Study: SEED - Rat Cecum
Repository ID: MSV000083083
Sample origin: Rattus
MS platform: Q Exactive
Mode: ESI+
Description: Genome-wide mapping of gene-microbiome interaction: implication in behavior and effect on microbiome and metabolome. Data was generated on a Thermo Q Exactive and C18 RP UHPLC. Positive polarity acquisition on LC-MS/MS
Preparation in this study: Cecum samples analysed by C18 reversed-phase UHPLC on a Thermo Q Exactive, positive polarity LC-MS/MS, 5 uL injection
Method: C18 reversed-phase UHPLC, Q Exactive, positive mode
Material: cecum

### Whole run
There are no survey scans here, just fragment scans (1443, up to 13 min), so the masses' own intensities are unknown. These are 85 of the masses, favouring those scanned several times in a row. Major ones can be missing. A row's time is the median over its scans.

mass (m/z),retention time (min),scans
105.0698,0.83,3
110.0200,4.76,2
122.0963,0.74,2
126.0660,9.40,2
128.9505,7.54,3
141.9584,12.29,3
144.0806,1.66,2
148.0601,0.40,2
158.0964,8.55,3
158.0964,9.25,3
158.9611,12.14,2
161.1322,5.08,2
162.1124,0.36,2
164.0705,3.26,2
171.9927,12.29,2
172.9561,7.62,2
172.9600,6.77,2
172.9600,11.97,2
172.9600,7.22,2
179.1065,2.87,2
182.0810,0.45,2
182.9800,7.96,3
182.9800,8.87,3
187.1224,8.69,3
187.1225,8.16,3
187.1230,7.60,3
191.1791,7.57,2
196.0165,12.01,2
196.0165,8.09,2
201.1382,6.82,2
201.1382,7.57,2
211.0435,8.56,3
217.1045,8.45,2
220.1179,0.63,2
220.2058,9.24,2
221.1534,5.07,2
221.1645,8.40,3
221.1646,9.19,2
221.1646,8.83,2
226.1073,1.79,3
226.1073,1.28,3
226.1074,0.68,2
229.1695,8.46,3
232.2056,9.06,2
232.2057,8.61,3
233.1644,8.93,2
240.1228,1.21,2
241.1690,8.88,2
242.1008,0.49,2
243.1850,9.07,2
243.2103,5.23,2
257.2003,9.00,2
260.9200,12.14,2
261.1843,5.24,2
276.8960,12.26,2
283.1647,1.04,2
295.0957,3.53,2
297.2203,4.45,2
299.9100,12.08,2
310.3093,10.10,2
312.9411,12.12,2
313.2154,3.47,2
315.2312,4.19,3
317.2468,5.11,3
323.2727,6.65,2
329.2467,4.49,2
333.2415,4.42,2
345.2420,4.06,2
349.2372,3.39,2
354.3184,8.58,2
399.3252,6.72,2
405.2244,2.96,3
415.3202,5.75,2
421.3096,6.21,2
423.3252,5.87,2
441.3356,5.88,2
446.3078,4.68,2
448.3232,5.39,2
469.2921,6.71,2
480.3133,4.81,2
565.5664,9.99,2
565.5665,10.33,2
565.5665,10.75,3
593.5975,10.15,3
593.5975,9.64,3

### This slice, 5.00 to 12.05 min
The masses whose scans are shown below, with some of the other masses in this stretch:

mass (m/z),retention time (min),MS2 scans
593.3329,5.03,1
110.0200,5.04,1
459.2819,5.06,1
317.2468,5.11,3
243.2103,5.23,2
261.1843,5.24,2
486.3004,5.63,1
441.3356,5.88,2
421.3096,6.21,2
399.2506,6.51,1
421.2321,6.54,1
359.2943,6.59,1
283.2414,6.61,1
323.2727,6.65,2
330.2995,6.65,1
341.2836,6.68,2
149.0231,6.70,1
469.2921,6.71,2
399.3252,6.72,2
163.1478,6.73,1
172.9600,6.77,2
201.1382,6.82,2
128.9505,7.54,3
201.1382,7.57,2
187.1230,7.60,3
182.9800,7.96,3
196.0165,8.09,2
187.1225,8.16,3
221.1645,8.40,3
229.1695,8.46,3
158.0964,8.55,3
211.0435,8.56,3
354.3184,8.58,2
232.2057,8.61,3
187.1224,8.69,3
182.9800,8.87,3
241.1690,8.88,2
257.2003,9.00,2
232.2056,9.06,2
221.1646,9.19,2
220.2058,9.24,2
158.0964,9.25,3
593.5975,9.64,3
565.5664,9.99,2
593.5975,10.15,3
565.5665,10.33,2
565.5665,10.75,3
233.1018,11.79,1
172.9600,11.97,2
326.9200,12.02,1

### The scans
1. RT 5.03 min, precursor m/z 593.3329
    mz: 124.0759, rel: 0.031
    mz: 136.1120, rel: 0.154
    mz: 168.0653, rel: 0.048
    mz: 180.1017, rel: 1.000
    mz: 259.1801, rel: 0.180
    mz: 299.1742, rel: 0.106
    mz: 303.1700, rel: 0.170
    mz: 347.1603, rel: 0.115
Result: Tentatively Urobilinogen, CCC1=C(C)C(Cc2[nH]c(Cc3[nH]c(CC4NC(=O)C(C)=C4CC)c(C)c3CCC(=O)O)c(CCC(=O)O)c2C)NC1=O (C33H44N4O6, [M+H]+). Estimated probability 0.61. Class: Tetrapyrroles and derivatives.
Ranked candidates for C33H44N4O6 [M+H]+: Urobilinogen, CCC1=C(C)C(Cc2[nH]c(Cc3[nH]c(CC4NC(=O)C(C)=C4CC)c(C)c3CCC(=O)O)c(CCC(=O)O)c2C)NC1=O: 0.61; CCC1=C(C)C(Cc2[nH]c(Cc3[nH]c(CC4NC(=O)C(CC)=C4C)c(C)c3CCC(=O)O)c(CCC(=O)O)c2C)NC1=O: 0.08; not listed: 0.31
Peaks: 136.1120 = C9H14N+; 168.0653 = C8H10NO3+; 180.1017 = C10H14NO2+; 259.1801 = C16H23N2O+; 299.1742 = C18H23N2O2+; 303.1700 = C17H23N2O3+; 347.1603 = C18H23N2O5+

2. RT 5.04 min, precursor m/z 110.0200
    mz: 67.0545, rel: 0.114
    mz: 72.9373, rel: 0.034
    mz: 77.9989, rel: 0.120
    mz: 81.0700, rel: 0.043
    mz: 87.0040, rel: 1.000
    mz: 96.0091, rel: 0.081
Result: Likely inorganic or metal-containing ion. A better scan would help confirm this. Estimated probability 0.90.

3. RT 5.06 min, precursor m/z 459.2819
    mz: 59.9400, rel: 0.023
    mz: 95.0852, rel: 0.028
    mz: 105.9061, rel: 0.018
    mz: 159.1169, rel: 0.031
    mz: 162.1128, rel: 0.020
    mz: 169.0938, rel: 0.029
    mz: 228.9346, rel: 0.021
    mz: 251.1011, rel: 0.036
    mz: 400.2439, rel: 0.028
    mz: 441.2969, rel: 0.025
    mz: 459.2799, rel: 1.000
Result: Best ion formula, uncertain: C24H40N2NaO5+. This ion alone may not settle the call. Estimated probability 0.79.
Peaks: 95.0852 = C7H11+; 159.1169 = C12H15+; 162.1128 = C7H16NO3+; 169.0938 = C6H14N2NaO2+; 400.2439 = C22H35NNaO4+ (C2H5NO lost); 459.2799 = C24H40N2NaO5+ (precursor)

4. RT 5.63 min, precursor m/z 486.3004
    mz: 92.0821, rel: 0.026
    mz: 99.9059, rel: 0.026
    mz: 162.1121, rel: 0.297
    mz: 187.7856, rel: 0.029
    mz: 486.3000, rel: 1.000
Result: C27H45NNaO3S+; most likely C27H45NO3S as [M+Na]+. No structure assigned. This ion alone may not settle the call. Estimated probability 0.85.
Peaks: 162.1121 = C7H16NO3+; 486.3000 = C27H45NNaO3S+ (precursor)

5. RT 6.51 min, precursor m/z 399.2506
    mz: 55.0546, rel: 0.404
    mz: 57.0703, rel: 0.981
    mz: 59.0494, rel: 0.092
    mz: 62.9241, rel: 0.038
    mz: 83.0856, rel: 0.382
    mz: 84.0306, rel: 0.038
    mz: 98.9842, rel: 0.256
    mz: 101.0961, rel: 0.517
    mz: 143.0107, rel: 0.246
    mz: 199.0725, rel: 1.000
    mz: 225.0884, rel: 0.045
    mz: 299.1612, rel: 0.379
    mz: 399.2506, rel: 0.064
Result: [M+H]+ of C18H39O7P: Tri(butoxyethyl)phosphate, CCCCOCCOP(=O)(OCCOCCCC)OCCOCCCC. Estimated probability 0.97. Class: Organic phosphoric acids and derivatives.
Ranked candidates for C18H39O7P [M+H]+: Tri(butoxyethyl)phosphate, CCCCOCCOP(=O)(OCCOCCCC)OCCOCCCC: 0.97; not listed: 0.03
Peaks: 55.0546 = C4H7+; 57.0703 = C4H9+ from *CCCC; 59.0494 = C3H7O+; 83.0856 = C6H11+; 98.9842 = H4O4P+; 101.0961 = C6H13O+ from *CCOCCCC; 143.0107 = C2H8O5P+; 199.0725 = C6H16O5P+; 225.0884 = C8H18O5P+; 299.1612 = C12H28O6P+ from *OP(=O)(OCCOCCCC)OCCOCCCC; 399.2506 = C18H40O7P+ (precursor)

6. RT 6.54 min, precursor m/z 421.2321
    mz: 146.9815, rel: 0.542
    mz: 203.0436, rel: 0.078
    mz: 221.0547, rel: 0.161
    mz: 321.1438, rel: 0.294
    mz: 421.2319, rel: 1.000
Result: Comes out with scan 5, and the two masses fit one molecule, C18H39O7P, as [M+H]+ there and [M+Na]+ here. The ion is then C18H39NaO7P+.
Ranked candidates for C18H39O7P [M+Na]+: Tri(butoxyethyl)phosphate, CCCCOCCOP(=O)(OCCOCCCC)OCCOCCCC: 0.17; not listed: 0.83
Peaks: 146.9815 = C2H5NaO4P+; 203.0436 = C6H13NaO4P+; 221.0547 = C6H15NaO5P+; 321.1438 = C12H27NaO6P+; 421.2319 = C18H39NaO7P+ (precursor)

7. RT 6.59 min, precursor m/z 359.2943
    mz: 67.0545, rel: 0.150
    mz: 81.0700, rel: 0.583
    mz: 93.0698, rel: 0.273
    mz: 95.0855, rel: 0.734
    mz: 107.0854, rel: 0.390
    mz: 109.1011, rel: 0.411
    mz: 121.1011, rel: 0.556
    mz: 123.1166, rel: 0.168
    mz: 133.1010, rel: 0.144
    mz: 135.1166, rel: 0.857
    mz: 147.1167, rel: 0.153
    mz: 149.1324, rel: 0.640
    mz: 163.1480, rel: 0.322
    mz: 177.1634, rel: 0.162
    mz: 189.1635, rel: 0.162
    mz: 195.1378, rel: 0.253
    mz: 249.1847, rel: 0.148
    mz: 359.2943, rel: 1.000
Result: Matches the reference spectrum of Lithocholic acid. Formula C24H40O3, ion [M+H-H2O]+, structure CC(CCC(=O)O)C1CCC2C3CCC4CC(O)CCC4(C)C3CCC12C. Belongs to Steroids and steroid derivatives.
Peaks: 67.0545 = C5H7+; 81.0700 = C6H9+; 93.0698 = C7H9+; 95.0855 = C7H11+; 107.0854 = C8H11+; 109.1011 = C8H13+; 121.1011 = C9H13+; 123.1166 = C9H15+; 133.1010 = C10H13+; 135.1166 = C10H15+; 147.1167 = C11H15+; 149.1324 = C11H17+; 163.1480 = C12H19+; 177.1634 = C13H21+; 189.1635 = C14H21+; 195.1378 = C12H19O2+; 249.1847 = C16H25O2+; 359.2943 = C24H39O2+ (precursor)

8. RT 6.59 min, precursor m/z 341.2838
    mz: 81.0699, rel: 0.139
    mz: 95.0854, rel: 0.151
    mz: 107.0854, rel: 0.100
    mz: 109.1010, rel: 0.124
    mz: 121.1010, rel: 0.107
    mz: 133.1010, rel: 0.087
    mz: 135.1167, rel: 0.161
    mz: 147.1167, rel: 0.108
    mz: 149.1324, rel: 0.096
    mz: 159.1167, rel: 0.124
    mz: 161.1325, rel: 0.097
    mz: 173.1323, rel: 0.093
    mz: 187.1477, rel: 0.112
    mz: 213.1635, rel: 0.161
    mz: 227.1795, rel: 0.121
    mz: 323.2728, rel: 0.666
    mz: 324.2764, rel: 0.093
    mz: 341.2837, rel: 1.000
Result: Composition C24H37O+; not identified further. Estimated probability 1.00.
Ranked candidates: CC(CCC=O)C1CCC2C3CCC4CC(O)CCC4(C)C3=CCC12C as [M+H-H2O]+: 0.04; CC(=O)CCCC1CCC2C3CC=C4CC(O)CCC4(C)C3CCC12C as [M+H-H2O]+: 0.03; Lithocholic acid, CC(CCC(=O)O)C1CCC2C3CCC4CC(O)CCC4(C)C3CCC12C as [M+H-2H2O]+: 0.03; not listed: 0.90
Peaks: 81.0699 = C6H9+; 95.0854 = C7H11+; 107.0854 = C8H11+; 109.1010 = C8H13+; 121.1010 = C9H13+; 133.1010 = C10H13+; 135.1167 = C10H15+; 147.1167 = C11H15+; 149.1324 = C11H17+; 159.1167 = C12H15+; 161.1325 = C12H17+; 173.1323 = C13H17+; 187.1477 = C14H19+; 213.1635 = C16H21+; 227.1795 = C17H23+; 323.2728 = C24H35+ (H2O lost); 341.2837 = C24H37O+ (precursor)

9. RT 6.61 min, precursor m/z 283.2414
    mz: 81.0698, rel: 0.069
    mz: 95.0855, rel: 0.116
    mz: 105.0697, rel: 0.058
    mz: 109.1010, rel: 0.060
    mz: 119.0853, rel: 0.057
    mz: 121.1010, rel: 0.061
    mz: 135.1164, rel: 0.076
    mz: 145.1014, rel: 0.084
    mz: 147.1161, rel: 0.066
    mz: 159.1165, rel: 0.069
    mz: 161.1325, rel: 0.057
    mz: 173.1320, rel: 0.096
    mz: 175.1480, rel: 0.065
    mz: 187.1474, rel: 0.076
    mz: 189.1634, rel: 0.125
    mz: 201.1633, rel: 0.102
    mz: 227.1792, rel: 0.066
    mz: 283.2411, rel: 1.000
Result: Composition C21H31+; not identified further. Estimated probability 0.95.
Ranked candidates for C21H34O2 [M+H-2H2O]+: C=CC1CCC2C3C(O)CC4CC(O)CCC4(C)C3CCC12C: 0.16; C=CC1CCC2C3CCC4CC(O)CCC4(C)C3CC(O)C12C: 0.09; not listed: 0.75
Peaks: 81.0698 = C6H9+; 95.0855 = C7H11+; 105.0697 = C8H9+; 109.1010 = C8H13+; 119.0853 = C9H11+; 121.1010 = C9H13+; 135.1164 = C10H15+; 145.1014 = C11H13+; 147.1161 = C11H15+; 159.1165 = C12H15+; 161.1325 = C12H17+; 173.1320 = C13H17+; 175.1480 = C13H19+; 187.1474 = C14H19+ (C7H12 lost); 189.1634 = C14H21+ (C7H10 lost); 201.1633 = C15H21+ (C6H10 lost); 227.1792 = C17H23+ (C4H8 lost); 283.2411 = C21H31+ (precursor)

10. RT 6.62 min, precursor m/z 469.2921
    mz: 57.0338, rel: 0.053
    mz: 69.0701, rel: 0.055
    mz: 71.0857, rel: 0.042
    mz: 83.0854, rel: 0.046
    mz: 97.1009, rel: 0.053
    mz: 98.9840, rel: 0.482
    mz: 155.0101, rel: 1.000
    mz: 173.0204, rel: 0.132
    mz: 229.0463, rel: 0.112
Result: [M+H]+ of LPG O-16:1, C22H45O8P. Estimated probability 0.93.
Peaks: 57.0338 = C3H5O+; 69.0701 = C5H9+; 71.0857 = C5H11+; 83.0854 = C6H11+; 97.1009 = C7H13+; 98.9840 = H4O4P+; 155.0101 = C3H8O5P+; 173.0204 = C3H10O6P+; 229.0463 = C6H14O7P+

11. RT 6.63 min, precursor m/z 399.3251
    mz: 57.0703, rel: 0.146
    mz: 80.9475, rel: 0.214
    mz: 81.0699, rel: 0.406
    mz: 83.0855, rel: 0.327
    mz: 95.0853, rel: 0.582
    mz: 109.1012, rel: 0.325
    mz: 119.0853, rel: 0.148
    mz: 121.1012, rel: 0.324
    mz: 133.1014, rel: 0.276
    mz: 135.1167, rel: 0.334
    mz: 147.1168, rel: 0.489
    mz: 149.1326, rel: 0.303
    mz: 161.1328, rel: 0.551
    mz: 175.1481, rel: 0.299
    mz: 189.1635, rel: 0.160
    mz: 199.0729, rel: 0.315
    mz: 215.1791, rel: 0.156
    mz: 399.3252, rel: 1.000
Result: C27H43O2+; most likely C27H46O4 as [M+H-2H2O]+. No structure assigned. Estimated probability 0.71. Class: Steroids and steroid derivatives.
Ranked candidates: 3beta,7beta-Dihydroxy-5beta-cholestan-26-oic acid, CC(CCCC(C)C1CCC2C3C(O)CC4CC(O)CCC4(C)C3CCC12C)C(=O)O as [M+H-2H2O]+: 0.20; 3-hydroxy-5-cholestenoic acid, CC(CCCC(C)C1CCC2C3CC=C4CC(O)CCC4(C)C3CCC12C)C(=O)O as [M+H-H2O]+: 0.20; not listed: 0.60
Peaks: 57.0703 = C4H9+; 81.0699 = C6H9+; 83.0855 = C6H11+; 95.0853 = C7H11+; 109.1012 = C8H13+; 119.0853 = C9H11+; 121.1012 = C9H13+; 133.1014 = C10H13+; 135.1167 = C10H15+; 147.1168 = C11H15+; 149.1326 = C11H17+; 161.1328 = C12H17+; 175.1481 = C13H19+; 189.1635 = C14H21+; 215.1791 = C16H23+; 399.3252 = C27H43O2+ (precursor)

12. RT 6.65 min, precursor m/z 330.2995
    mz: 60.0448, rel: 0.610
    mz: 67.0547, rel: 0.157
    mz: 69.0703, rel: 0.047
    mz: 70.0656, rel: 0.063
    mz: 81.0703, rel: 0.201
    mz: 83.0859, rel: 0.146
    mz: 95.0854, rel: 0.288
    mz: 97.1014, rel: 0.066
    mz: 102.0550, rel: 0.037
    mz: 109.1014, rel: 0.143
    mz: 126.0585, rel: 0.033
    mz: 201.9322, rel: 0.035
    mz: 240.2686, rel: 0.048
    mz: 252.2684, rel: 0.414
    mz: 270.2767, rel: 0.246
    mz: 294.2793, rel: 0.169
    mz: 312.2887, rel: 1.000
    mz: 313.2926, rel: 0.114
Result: C19H40NO3+; most likely C19H39NO3 as [M+H]+. No structure assigned. Estimated probability 0.99. Class: Sphingolipids.
Peaks: 60.0448 = C2H6NO+; 67.0547 = C5H7+; 69.0703 = C5H9+; 70.0656 = C4H8N+; 81.0703 = C6H9+; 83.0859 = C6H11+; 95.0854 = C7H11+; 97.1014 = C7H13+; 109.1014 = C8H13+; 240.2686 = C16H34N+ (C3H6O3 lost); 252.2684 = C17H34N+ (C2H6O3 lost); 294.2793 = C19H36NO+ (2 H2O lost); 312.2887 = C19H38NO2+ (H2O lost)

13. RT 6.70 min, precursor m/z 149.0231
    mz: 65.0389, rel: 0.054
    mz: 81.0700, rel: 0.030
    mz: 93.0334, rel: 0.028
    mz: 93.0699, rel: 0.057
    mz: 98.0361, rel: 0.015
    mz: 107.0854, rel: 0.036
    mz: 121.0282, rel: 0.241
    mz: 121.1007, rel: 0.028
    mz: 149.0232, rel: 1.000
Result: Composition C8H5O3+; not identified further. Estimated probability 1.00.
Peaks: 65.0389 = C5H5+ (C3O3 lost); 93.0334 = C6H5O+ (C2O2 lost); 121.0282 = C7H5O2+ (CO lost); 149.0232 = C8H5O3+ (precursor)

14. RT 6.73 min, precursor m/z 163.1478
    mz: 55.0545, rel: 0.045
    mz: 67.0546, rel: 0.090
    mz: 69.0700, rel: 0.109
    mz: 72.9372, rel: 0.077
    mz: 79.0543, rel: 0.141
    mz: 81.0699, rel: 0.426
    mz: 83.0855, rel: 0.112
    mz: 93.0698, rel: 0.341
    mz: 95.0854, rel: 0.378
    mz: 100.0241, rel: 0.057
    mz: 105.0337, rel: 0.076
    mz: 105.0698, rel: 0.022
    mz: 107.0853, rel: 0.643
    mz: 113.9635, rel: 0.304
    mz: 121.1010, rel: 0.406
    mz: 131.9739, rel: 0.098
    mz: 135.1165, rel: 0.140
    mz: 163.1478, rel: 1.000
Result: Composition C12H19+; not identified further. Estimated probability 0.99.
Peaks: 55.0545 = C4H7+; 67.0546 = C5H7+ (C7H12 lost); 69.0700 = C5H9+ (C7H10 lost); 79.0543 = C6H7+ (C6H12 lost); 81.0699 = C6H9+ (C6H10 lost); 83.0855 = C6H11+ (C6H8 lost); 93.0698 = C7H9+ (C5H10 lost); 95.0854 = C7H11+ (C5H8 lost); 107.0853 = C8H11+ (C4H8 lost); 121.1010 = C9H13+ (C3H6 lost); 135.1165 = C10H15+ (C2H4 lost); 163.1478 = C12H19+ (precursor)

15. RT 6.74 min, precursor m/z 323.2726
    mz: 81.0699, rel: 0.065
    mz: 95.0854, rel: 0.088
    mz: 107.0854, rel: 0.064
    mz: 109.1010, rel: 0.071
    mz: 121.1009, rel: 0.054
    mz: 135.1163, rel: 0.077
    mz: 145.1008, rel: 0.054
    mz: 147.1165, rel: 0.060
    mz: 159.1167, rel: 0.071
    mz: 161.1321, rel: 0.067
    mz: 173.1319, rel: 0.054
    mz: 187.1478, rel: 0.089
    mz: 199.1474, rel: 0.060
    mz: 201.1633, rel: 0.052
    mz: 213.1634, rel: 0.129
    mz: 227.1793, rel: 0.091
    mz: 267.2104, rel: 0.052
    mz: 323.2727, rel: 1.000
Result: Composition C24H35+; not identified further. Estimated probability 0.94.
Peaks: 81.0699 = C6H9+; 95.0854 = C7H11+; 107.0854 = C8H11+; 109.1010 = C8H13+; 121.1009 = C9H13+; 135.1163 = C10H15+; 145.1008 = C11H13+; 147.1165 = C11H15+; 159.1167 = C12H15+; 161.1321 = C12H17+; 173.1319 = C13H17+; 187.1478 = C14H19+; 199.1474 = C15H19+; 201.1633 = C15H21+; 213.1634 = C16H21+; 227.1793 = C17H23+ (C7H12 lost); 267.2104 = C20H27+ (C4H8 lost); 323.2727 = C24H35+ (precursor)

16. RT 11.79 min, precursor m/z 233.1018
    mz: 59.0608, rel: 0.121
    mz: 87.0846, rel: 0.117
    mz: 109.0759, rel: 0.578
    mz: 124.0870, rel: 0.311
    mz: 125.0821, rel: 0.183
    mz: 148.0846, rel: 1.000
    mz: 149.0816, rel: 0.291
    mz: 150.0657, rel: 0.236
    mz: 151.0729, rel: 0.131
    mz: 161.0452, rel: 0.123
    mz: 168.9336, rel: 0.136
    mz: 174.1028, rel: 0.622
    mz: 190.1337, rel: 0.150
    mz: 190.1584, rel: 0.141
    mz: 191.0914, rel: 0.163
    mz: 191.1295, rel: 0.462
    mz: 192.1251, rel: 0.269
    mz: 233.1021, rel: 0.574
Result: Losses from the precursor: C2H2O to 191.0914. Low-mass fragments fit 125.0821 C5H9N4+, 124.0870 C6H10N3+, 109.0759 C6H9N2+, 59.0608 C2H7N2+. No confident formula. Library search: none.

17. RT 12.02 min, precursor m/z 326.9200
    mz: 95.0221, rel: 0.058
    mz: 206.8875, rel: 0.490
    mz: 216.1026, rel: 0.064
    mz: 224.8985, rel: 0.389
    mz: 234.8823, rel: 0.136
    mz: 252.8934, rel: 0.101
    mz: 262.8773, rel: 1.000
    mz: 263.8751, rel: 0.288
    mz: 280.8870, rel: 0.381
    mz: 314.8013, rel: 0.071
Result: Likely inorganic or metal-containing ion. Estimated probability 0.80.

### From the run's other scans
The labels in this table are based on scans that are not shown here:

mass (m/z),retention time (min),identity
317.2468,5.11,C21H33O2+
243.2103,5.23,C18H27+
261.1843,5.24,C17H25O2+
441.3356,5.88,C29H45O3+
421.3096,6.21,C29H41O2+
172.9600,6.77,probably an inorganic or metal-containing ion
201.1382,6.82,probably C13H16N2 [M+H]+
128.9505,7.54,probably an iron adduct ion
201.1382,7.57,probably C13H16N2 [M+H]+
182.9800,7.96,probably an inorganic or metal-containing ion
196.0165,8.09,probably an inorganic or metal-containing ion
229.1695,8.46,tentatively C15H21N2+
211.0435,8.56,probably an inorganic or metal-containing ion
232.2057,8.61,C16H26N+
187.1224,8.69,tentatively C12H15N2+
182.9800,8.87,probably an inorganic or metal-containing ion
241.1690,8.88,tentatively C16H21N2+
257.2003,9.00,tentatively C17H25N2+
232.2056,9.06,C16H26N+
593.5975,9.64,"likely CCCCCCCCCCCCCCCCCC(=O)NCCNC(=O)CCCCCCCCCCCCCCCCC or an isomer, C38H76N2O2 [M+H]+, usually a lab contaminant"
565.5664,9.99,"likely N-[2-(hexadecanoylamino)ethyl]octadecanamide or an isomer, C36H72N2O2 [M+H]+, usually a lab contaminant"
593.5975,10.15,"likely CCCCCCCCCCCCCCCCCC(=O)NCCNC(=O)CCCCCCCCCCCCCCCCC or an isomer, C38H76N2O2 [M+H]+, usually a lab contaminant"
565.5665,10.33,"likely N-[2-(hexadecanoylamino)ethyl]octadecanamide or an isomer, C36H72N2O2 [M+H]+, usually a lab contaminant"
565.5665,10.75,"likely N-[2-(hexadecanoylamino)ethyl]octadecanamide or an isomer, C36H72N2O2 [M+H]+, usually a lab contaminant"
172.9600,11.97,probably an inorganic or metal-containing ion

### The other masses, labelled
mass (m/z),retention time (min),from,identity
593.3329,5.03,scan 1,"tentatively Urobilinogen, C33H44N4O6 [M+H]+"
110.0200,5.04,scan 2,probably an inorganic or metal-containing ion
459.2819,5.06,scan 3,tentatively C24H40N2NaO5+
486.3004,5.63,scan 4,probably C27H45NO3S [M+Na]+
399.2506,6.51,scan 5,"Tri(butoxyethyl)phosphate, C18H39O7P [M+H]+, usually a lab contaminant"
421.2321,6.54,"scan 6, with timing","probably [M+Na]+ of the molecule that gives 399.2506 (Tri(butoxyethyl)phosphate), usually a lab contaminant"
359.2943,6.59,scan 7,"putatively Lithocholic acid, C24H40O3 [M+H-H2O]+"
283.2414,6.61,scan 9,C21H31+
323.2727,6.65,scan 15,C24H35+
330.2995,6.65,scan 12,probably C19H39NO3 [M+H]+
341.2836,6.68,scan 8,C24H37O+
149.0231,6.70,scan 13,C8H5O3+
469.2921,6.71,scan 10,"LPG O-16:1, C22H45O8P [M+H]+"
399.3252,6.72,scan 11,probably C27H46O4 [M+H-2H2O]+
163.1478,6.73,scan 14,C12H19+
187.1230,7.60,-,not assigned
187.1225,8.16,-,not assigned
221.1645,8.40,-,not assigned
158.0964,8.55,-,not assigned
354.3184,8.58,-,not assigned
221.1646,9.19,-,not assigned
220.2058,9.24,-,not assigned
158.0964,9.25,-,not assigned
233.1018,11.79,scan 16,not assigned
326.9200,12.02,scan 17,probably an inorganic or metal-containing ion

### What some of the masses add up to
- At 6.51 min, 2 masses probably come from one molecule, Tri(butoxyethyl)phosphate (C18H39O7P), usually a lab contaminant: 399.2506 [M+H]+ and 421.2321 [M+Na]+.